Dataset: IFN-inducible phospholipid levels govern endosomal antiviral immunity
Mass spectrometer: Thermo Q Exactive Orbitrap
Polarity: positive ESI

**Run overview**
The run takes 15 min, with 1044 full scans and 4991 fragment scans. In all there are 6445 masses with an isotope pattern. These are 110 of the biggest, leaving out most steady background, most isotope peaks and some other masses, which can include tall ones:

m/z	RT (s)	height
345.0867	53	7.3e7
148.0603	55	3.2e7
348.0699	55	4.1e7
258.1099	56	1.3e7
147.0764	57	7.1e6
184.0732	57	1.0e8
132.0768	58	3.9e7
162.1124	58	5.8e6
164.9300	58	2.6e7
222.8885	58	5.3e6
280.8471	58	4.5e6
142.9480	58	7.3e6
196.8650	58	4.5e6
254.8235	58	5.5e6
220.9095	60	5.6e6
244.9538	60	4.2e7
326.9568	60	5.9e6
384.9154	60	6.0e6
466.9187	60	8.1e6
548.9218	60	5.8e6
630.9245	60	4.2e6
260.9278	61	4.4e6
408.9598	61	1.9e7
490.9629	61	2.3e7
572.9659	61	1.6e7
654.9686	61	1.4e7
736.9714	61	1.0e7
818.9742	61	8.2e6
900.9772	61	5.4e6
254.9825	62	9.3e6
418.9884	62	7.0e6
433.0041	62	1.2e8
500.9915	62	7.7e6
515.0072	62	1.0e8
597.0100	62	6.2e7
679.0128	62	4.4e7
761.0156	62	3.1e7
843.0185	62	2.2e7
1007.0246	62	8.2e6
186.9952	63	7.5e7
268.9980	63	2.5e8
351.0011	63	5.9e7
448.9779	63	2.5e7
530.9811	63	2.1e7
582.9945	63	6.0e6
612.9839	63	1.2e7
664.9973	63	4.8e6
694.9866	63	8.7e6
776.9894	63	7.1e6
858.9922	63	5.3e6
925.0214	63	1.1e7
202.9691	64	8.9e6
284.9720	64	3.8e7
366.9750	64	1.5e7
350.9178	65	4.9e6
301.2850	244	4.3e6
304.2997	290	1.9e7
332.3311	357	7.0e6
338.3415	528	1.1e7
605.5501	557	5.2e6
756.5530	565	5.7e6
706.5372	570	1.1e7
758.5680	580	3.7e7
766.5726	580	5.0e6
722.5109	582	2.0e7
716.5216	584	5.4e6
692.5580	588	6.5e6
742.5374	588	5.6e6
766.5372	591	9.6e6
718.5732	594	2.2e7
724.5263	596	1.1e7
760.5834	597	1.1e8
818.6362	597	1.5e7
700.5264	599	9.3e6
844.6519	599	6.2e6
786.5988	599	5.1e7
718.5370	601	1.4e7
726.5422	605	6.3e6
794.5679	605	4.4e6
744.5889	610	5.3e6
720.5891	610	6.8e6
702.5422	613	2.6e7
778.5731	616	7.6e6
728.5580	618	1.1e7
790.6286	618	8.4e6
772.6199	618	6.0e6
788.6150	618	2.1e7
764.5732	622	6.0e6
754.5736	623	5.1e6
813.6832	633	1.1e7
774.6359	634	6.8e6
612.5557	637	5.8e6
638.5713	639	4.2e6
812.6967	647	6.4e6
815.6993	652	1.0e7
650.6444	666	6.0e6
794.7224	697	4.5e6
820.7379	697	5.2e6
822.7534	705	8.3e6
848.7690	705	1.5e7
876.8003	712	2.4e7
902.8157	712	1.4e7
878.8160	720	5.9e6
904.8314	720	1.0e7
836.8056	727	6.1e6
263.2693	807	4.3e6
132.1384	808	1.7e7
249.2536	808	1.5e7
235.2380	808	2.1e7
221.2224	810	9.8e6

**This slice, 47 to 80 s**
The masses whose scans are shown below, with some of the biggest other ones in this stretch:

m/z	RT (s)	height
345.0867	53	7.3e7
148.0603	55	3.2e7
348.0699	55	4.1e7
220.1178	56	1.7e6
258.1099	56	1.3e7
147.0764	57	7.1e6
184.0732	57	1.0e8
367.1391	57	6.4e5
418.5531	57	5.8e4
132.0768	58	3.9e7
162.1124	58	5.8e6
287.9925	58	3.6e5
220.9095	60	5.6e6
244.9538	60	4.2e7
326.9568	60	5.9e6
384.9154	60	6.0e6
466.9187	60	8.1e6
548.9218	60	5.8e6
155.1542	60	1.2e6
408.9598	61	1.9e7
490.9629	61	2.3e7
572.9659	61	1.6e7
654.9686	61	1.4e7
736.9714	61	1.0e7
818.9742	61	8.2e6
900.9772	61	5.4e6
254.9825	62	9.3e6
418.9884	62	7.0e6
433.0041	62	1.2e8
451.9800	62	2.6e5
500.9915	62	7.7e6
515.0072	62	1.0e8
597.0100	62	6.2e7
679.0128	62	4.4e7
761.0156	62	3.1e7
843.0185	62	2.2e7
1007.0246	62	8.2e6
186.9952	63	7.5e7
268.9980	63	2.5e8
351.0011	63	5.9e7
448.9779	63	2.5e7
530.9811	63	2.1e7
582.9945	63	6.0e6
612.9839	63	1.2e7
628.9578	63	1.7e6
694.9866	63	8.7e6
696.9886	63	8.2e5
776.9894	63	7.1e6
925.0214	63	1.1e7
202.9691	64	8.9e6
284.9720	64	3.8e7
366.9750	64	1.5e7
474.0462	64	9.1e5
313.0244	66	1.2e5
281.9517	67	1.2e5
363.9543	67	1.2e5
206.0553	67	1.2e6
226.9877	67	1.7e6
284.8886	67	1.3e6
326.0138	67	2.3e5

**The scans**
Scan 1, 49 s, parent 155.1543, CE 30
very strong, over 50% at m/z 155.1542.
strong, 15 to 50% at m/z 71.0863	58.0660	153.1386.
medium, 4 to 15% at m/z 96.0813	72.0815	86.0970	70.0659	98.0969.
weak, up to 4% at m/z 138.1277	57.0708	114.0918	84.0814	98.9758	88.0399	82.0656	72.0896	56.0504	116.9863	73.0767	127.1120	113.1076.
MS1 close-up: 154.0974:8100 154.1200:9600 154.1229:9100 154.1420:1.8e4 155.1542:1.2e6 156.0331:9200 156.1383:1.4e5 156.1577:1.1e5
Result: Ion formula C9H19N2+; adduct and structure open. Estimated probability 0.98.
Fragment ions:
  56.0504 C3H6N+
  57.0708 C4H9+
  58.0660 C3H8N+
  70.0659 C4H8N+
  71.0863 C5H11+
  72.0815 C4H10N+
  73.0767 C3H9N2+
  82.0656 C5H8N+
  84.0814 C5H10N+
  86.0970 C5H12N+
  96.0813 C6H10N+
  98.0969 C6H12N+
  113.1076 C6H13N2+
  138.1277 C9H16N+
  155.1542 C9H19N2+ (precursor)

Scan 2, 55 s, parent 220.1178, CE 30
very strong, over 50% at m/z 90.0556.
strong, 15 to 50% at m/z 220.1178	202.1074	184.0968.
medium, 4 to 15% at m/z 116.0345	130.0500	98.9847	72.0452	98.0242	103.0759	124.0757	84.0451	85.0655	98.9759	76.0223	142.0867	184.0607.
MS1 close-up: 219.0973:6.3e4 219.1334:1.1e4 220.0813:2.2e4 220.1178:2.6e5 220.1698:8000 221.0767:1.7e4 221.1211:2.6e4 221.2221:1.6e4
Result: Neutral formula C9H17NO5 ([M+H]+); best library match pantothenic acid, SMILES CC(C)(CO)C(O)C(=O)NCCC(=O)O.
Fragment ions:
  72.0452 C3H6NO+
  85.0655 C5H9O+
  90.0556 C3H8NO2+
  98.0242 C4H4NO2+
  103.0759 C5H11O2+
  116.0345 C4H6NO3+
  124.0757 C7H10NO+
  142.0867 C7H12NO2+
  184.0968 C9H14NO3+
  202.1074 C9H16NO4+
  220.1178 C9H18NO5+ (precursor)

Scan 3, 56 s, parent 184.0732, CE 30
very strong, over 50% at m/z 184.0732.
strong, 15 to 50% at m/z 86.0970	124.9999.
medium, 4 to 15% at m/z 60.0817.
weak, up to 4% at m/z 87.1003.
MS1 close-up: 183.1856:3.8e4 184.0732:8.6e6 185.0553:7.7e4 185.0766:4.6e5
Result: Ion formula C5H15NO4P+; adduct and structure open. Possibly formed in the source. Estimated probability 1.00.
Fragment ions:
  60.0817 C3H10N+
  86.0970 C5H12N+
  124.9999 C2H6O4P+
  184.0732 C5H15NO4P+ (precursor)

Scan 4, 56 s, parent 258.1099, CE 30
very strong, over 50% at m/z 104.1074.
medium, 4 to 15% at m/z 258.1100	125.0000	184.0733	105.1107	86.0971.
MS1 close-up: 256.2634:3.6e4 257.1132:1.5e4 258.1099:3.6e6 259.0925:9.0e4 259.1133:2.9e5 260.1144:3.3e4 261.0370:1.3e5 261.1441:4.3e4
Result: [M]+, C8H21NO6P, C[N+](C)(C)CCOP(=O)(O)OCC(O)CO, Glycero-3-phosphocholine [level 2].
Fragment ions:
  86.0971 C5H12N+
  104.1074 C5H14NO+
  125.0000 C2H6O4P+
  184.0733 C5H15NO4P+
  258.1100 C8H21NO6P+ (precursor)

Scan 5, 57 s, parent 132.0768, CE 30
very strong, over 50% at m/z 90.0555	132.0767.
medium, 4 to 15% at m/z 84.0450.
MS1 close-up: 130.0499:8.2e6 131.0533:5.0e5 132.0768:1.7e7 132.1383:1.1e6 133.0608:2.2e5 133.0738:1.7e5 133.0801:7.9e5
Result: [M+H]+ of C4H9N3O2, probably Creatine, CN(CC(=O)O)C(=N)N. Estimated probability 0.86.
Ranked candidates for C4H9N3O2 [M+H]+:
  Creatine, CN(CC(=O)O)C(=N)N, p=0.86
  something else, p=0.14
Fragment ions:
  90.0555 C3H8NO2+
  132.0767 C4H10N3O2+ (precursor)

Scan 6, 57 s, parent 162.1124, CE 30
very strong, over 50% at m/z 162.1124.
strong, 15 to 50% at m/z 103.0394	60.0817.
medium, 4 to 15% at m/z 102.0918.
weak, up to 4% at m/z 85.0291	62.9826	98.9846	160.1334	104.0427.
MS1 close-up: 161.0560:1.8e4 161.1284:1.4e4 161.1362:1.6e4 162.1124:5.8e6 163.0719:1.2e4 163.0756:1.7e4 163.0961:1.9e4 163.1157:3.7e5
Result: Ion formula C7H16NO3+; adduct and structure open. Estimated probability 1.00.
Fragment ions:
  60.0817 C3H10N+
  85.0291 C4H5O2+
  102.0918 C5H12NO+
  103.0394 C4H7O3+
  162.1124 C7H16NO3+ (precursor)

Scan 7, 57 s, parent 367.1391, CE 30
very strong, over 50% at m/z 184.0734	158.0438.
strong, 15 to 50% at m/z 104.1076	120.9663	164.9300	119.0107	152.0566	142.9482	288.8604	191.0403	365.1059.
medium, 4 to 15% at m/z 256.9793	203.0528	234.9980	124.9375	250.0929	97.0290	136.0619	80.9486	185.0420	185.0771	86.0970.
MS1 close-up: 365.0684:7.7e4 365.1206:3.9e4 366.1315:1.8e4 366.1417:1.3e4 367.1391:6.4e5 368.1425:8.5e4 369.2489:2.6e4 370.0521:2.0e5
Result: Best ion formula, uncertain: C10H29N2O8P2+. This ion alone may not settle the call.

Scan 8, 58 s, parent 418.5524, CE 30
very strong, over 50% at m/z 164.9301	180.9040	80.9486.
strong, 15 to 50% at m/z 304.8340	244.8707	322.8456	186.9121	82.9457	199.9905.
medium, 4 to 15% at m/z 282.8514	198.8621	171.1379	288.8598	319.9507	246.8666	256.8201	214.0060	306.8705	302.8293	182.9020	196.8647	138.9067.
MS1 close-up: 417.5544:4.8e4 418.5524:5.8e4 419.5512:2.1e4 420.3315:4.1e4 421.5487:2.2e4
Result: Likely inorganic or metal-containing ion. Estimated probability 0.65.

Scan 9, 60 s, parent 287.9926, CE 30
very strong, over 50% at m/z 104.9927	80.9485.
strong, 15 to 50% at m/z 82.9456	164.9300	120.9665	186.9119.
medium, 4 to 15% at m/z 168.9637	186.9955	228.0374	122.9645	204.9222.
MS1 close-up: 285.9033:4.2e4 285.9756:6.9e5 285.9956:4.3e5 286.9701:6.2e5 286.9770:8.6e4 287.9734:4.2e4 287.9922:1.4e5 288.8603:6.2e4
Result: Likely inorganic or metal-containing ion. Estimated probability 0.65.

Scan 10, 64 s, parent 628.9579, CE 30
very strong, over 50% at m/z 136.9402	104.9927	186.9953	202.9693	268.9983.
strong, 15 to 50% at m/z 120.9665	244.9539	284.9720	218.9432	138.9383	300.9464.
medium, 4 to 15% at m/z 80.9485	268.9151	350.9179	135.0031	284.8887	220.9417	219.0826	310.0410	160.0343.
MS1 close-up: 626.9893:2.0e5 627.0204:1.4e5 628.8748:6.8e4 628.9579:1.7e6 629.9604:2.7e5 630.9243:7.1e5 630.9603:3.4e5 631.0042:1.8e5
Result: Likely inorganic or metal-containing ion. Estimated probability 0.65.

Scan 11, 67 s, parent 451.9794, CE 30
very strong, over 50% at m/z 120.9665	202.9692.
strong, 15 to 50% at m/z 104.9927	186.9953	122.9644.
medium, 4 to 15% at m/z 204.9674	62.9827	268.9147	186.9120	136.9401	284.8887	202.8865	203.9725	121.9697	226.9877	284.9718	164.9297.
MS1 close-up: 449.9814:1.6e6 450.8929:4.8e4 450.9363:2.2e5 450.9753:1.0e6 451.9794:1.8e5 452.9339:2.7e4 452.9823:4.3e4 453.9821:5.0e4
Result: Likely inorganic or metal-containing ion. Estimated probability 0.65.

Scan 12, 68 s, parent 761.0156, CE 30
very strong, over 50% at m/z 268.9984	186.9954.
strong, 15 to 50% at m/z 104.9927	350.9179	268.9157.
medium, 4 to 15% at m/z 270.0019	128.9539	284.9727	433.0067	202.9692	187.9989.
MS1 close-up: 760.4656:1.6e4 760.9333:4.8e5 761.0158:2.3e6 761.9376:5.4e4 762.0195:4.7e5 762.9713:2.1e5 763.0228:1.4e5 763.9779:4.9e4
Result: Reads as salt cluster ion (C18H27O18Na10+). Estimated probability 0.85.

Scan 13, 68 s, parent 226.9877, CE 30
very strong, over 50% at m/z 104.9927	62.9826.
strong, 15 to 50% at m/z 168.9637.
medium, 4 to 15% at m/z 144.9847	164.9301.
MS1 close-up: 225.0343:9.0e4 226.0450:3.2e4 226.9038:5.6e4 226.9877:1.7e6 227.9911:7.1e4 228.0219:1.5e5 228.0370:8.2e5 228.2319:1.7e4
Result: Likely inorganic or metal-containing ion. Estimated probability 0.80.

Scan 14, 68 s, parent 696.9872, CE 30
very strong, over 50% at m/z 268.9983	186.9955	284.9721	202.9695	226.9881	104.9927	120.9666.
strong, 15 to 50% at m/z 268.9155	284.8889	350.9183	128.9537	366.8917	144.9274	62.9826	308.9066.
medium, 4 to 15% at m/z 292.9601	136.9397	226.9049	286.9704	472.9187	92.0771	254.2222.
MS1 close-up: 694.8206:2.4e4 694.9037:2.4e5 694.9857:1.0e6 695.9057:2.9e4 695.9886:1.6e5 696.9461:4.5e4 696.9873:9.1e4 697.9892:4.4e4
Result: Likely inorganic or metal-containing ion. Estimated probability 0.65.

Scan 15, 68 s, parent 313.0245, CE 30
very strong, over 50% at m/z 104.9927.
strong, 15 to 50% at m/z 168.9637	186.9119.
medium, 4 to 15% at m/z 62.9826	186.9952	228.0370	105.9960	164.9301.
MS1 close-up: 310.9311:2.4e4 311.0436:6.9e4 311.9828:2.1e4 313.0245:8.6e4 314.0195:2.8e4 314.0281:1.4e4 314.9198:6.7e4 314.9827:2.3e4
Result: Likely inorganic or metal-containing ion. Estimated probability 0.80.

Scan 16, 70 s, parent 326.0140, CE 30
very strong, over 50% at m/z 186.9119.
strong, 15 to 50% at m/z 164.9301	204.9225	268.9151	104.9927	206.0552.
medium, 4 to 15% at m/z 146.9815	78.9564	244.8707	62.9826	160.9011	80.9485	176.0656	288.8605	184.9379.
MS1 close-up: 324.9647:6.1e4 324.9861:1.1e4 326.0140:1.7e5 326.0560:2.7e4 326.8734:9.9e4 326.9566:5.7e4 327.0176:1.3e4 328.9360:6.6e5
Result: Likely inorganic or metal-containing ion. Estimated probability 0.80.

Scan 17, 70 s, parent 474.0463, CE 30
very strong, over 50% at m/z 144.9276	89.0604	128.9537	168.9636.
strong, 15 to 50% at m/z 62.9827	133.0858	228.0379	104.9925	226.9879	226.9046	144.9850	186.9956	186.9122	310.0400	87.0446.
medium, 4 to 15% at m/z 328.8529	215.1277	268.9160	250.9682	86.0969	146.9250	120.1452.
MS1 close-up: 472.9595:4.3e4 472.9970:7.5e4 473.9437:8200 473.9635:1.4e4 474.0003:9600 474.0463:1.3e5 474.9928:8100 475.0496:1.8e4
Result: By mass alone: 89.0604 C4H9O2+, 87.0446 C4H7O2+, 86.0969 C5H12N+.

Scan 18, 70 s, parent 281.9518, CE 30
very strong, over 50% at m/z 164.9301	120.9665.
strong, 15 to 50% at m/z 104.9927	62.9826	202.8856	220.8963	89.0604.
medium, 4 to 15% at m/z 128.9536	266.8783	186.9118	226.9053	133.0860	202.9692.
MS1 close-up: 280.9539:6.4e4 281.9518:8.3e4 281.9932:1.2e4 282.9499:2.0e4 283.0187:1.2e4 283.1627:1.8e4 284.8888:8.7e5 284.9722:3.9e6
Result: Likely inorganic or metal-containing ion. Estimated probability 0.80.

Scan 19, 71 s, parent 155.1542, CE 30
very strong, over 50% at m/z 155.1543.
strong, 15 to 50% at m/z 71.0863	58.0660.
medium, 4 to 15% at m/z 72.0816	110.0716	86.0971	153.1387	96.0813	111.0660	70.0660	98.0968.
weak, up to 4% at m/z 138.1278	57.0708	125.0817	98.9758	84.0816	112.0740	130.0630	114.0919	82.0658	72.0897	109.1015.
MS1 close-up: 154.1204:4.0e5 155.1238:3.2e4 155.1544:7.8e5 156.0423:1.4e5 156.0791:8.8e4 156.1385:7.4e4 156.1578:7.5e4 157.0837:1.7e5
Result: Ion formula C9H19N2+; adduct and structure open. Estimated probability 0.98.
Fragment ions:
  57.0708 C4H9+
  58.0660 C3H8N+
  70.0660 C4H8N+
  71.0863 C5H11+
  72.0816 C4H10N+
  82.0658 C5H8N+
  84.0816 C5H10N+
  86.0971 C5H12N+
  96.0813 C6H10N+
  98.0968 C6H12N+
  109.1015 C8H13+
  138.1278 C9H16N+
  155.1543 C9H19N2+ (precursor)

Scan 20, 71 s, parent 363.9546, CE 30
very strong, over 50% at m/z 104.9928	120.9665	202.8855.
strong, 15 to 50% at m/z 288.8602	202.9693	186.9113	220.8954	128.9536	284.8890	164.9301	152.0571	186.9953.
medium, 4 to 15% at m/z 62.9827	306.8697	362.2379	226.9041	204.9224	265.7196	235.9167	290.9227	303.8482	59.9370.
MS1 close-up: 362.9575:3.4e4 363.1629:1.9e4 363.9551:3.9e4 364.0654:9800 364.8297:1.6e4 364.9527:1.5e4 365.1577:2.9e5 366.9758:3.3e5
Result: Likely inorganic or metal-containing ion. Estimated probability 0.80. The spectrum may be mixed.

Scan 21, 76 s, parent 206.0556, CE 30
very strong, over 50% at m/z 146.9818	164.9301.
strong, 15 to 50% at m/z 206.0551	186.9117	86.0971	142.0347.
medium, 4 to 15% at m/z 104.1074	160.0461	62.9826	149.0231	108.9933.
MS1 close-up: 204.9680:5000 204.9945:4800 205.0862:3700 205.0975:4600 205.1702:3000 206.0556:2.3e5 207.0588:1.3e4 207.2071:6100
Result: Best structure, with high confidence: Phosphocholine, C[N+](C)(C)CCOP(=O)([O-])O (C5H14NO4P, [M+Na]+). Estimated probability 0.94.
Ranked candidates for C5H14NO4P [M+Na]+:
  Phosphocholine, C[N+](C)(C)CCOP(=O)([O-])O, p=0.94
  something else, p=0.06
Fragment ions:
  86.0971 C5H12N+
  104.1074 C5H14NO+ choline
  146.9818 C2H5NaO4P+
  206.0551 C5H14NNaO4P+ (precursor)

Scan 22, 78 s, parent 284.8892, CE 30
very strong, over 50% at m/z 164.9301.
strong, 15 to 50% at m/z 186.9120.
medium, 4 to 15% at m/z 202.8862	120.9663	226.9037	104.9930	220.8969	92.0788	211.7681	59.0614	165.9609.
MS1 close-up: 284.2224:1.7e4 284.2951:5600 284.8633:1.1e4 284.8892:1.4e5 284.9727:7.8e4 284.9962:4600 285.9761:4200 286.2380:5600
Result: Likely inorganic or metal-containing ion. Estimated probability 0.80.

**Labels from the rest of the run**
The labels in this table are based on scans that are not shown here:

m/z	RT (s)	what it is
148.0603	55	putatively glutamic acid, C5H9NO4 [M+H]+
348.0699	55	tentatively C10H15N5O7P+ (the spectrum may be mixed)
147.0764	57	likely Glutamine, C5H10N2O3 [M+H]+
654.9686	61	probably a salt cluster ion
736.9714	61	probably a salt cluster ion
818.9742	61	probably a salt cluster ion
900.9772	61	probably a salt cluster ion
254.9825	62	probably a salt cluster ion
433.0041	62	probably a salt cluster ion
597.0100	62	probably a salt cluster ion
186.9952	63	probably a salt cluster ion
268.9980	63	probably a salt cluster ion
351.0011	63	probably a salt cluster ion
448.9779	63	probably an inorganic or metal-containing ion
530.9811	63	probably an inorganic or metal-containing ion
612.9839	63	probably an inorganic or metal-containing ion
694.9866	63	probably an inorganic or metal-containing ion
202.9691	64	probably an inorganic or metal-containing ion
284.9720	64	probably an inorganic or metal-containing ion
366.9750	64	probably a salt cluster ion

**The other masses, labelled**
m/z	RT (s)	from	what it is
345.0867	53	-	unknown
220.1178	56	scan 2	putatively pantothenic acid, C9H17NO5 [M+H]+
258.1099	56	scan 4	putatively Glycero-3-phosphocholine, C8H21NO6P [M]+
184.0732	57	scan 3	C5H15NO4P+
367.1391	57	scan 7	tentatively C10H29N2O8P2+
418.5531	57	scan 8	probably an inorganic or metal-containing ion
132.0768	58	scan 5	likely Creatine, C4H9N3O2 [M+H]+
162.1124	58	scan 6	C7H16NO3+
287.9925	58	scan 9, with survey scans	probably an isotope peak of 285.9956
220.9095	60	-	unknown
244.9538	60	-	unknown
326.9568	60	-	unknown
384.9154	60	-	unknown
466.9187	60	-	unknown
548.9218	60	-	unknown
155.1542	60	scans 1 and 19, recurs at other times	C9H19N2+ (perhaps background, or a peak's tail)
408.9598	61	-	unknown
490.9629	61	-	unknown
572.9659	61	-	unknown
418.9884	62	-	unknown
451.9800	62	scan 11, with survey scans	probably an isotope peak of 448.9779
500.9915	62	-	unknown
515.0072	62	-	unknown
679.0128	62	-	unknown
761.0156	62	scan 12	probably a salt cluster ion
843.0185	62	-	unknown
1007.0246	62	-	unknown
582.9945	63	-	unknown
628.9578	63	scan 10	probably an inorganic or metal-containing ion
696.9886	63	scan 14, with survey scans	probably an isotope peak of 694.9866
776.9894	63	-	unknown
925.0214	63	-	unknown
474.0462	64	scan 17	unknown
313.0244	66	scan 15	probably an inorganic or metal-containing ion
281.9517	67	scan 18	probably an inorganic or metal-containing ion
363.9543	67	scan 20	probably an inorganic or metal-containing ion
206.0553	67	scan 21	Phosphocholine, C5H14NO4P [M+Na]+
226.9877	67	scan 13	probably an inorganic or metal-containing ion
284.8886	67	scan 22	probably an inorganic or metal-containing ion
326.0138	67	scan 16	probably an inorganic or metal-containing ion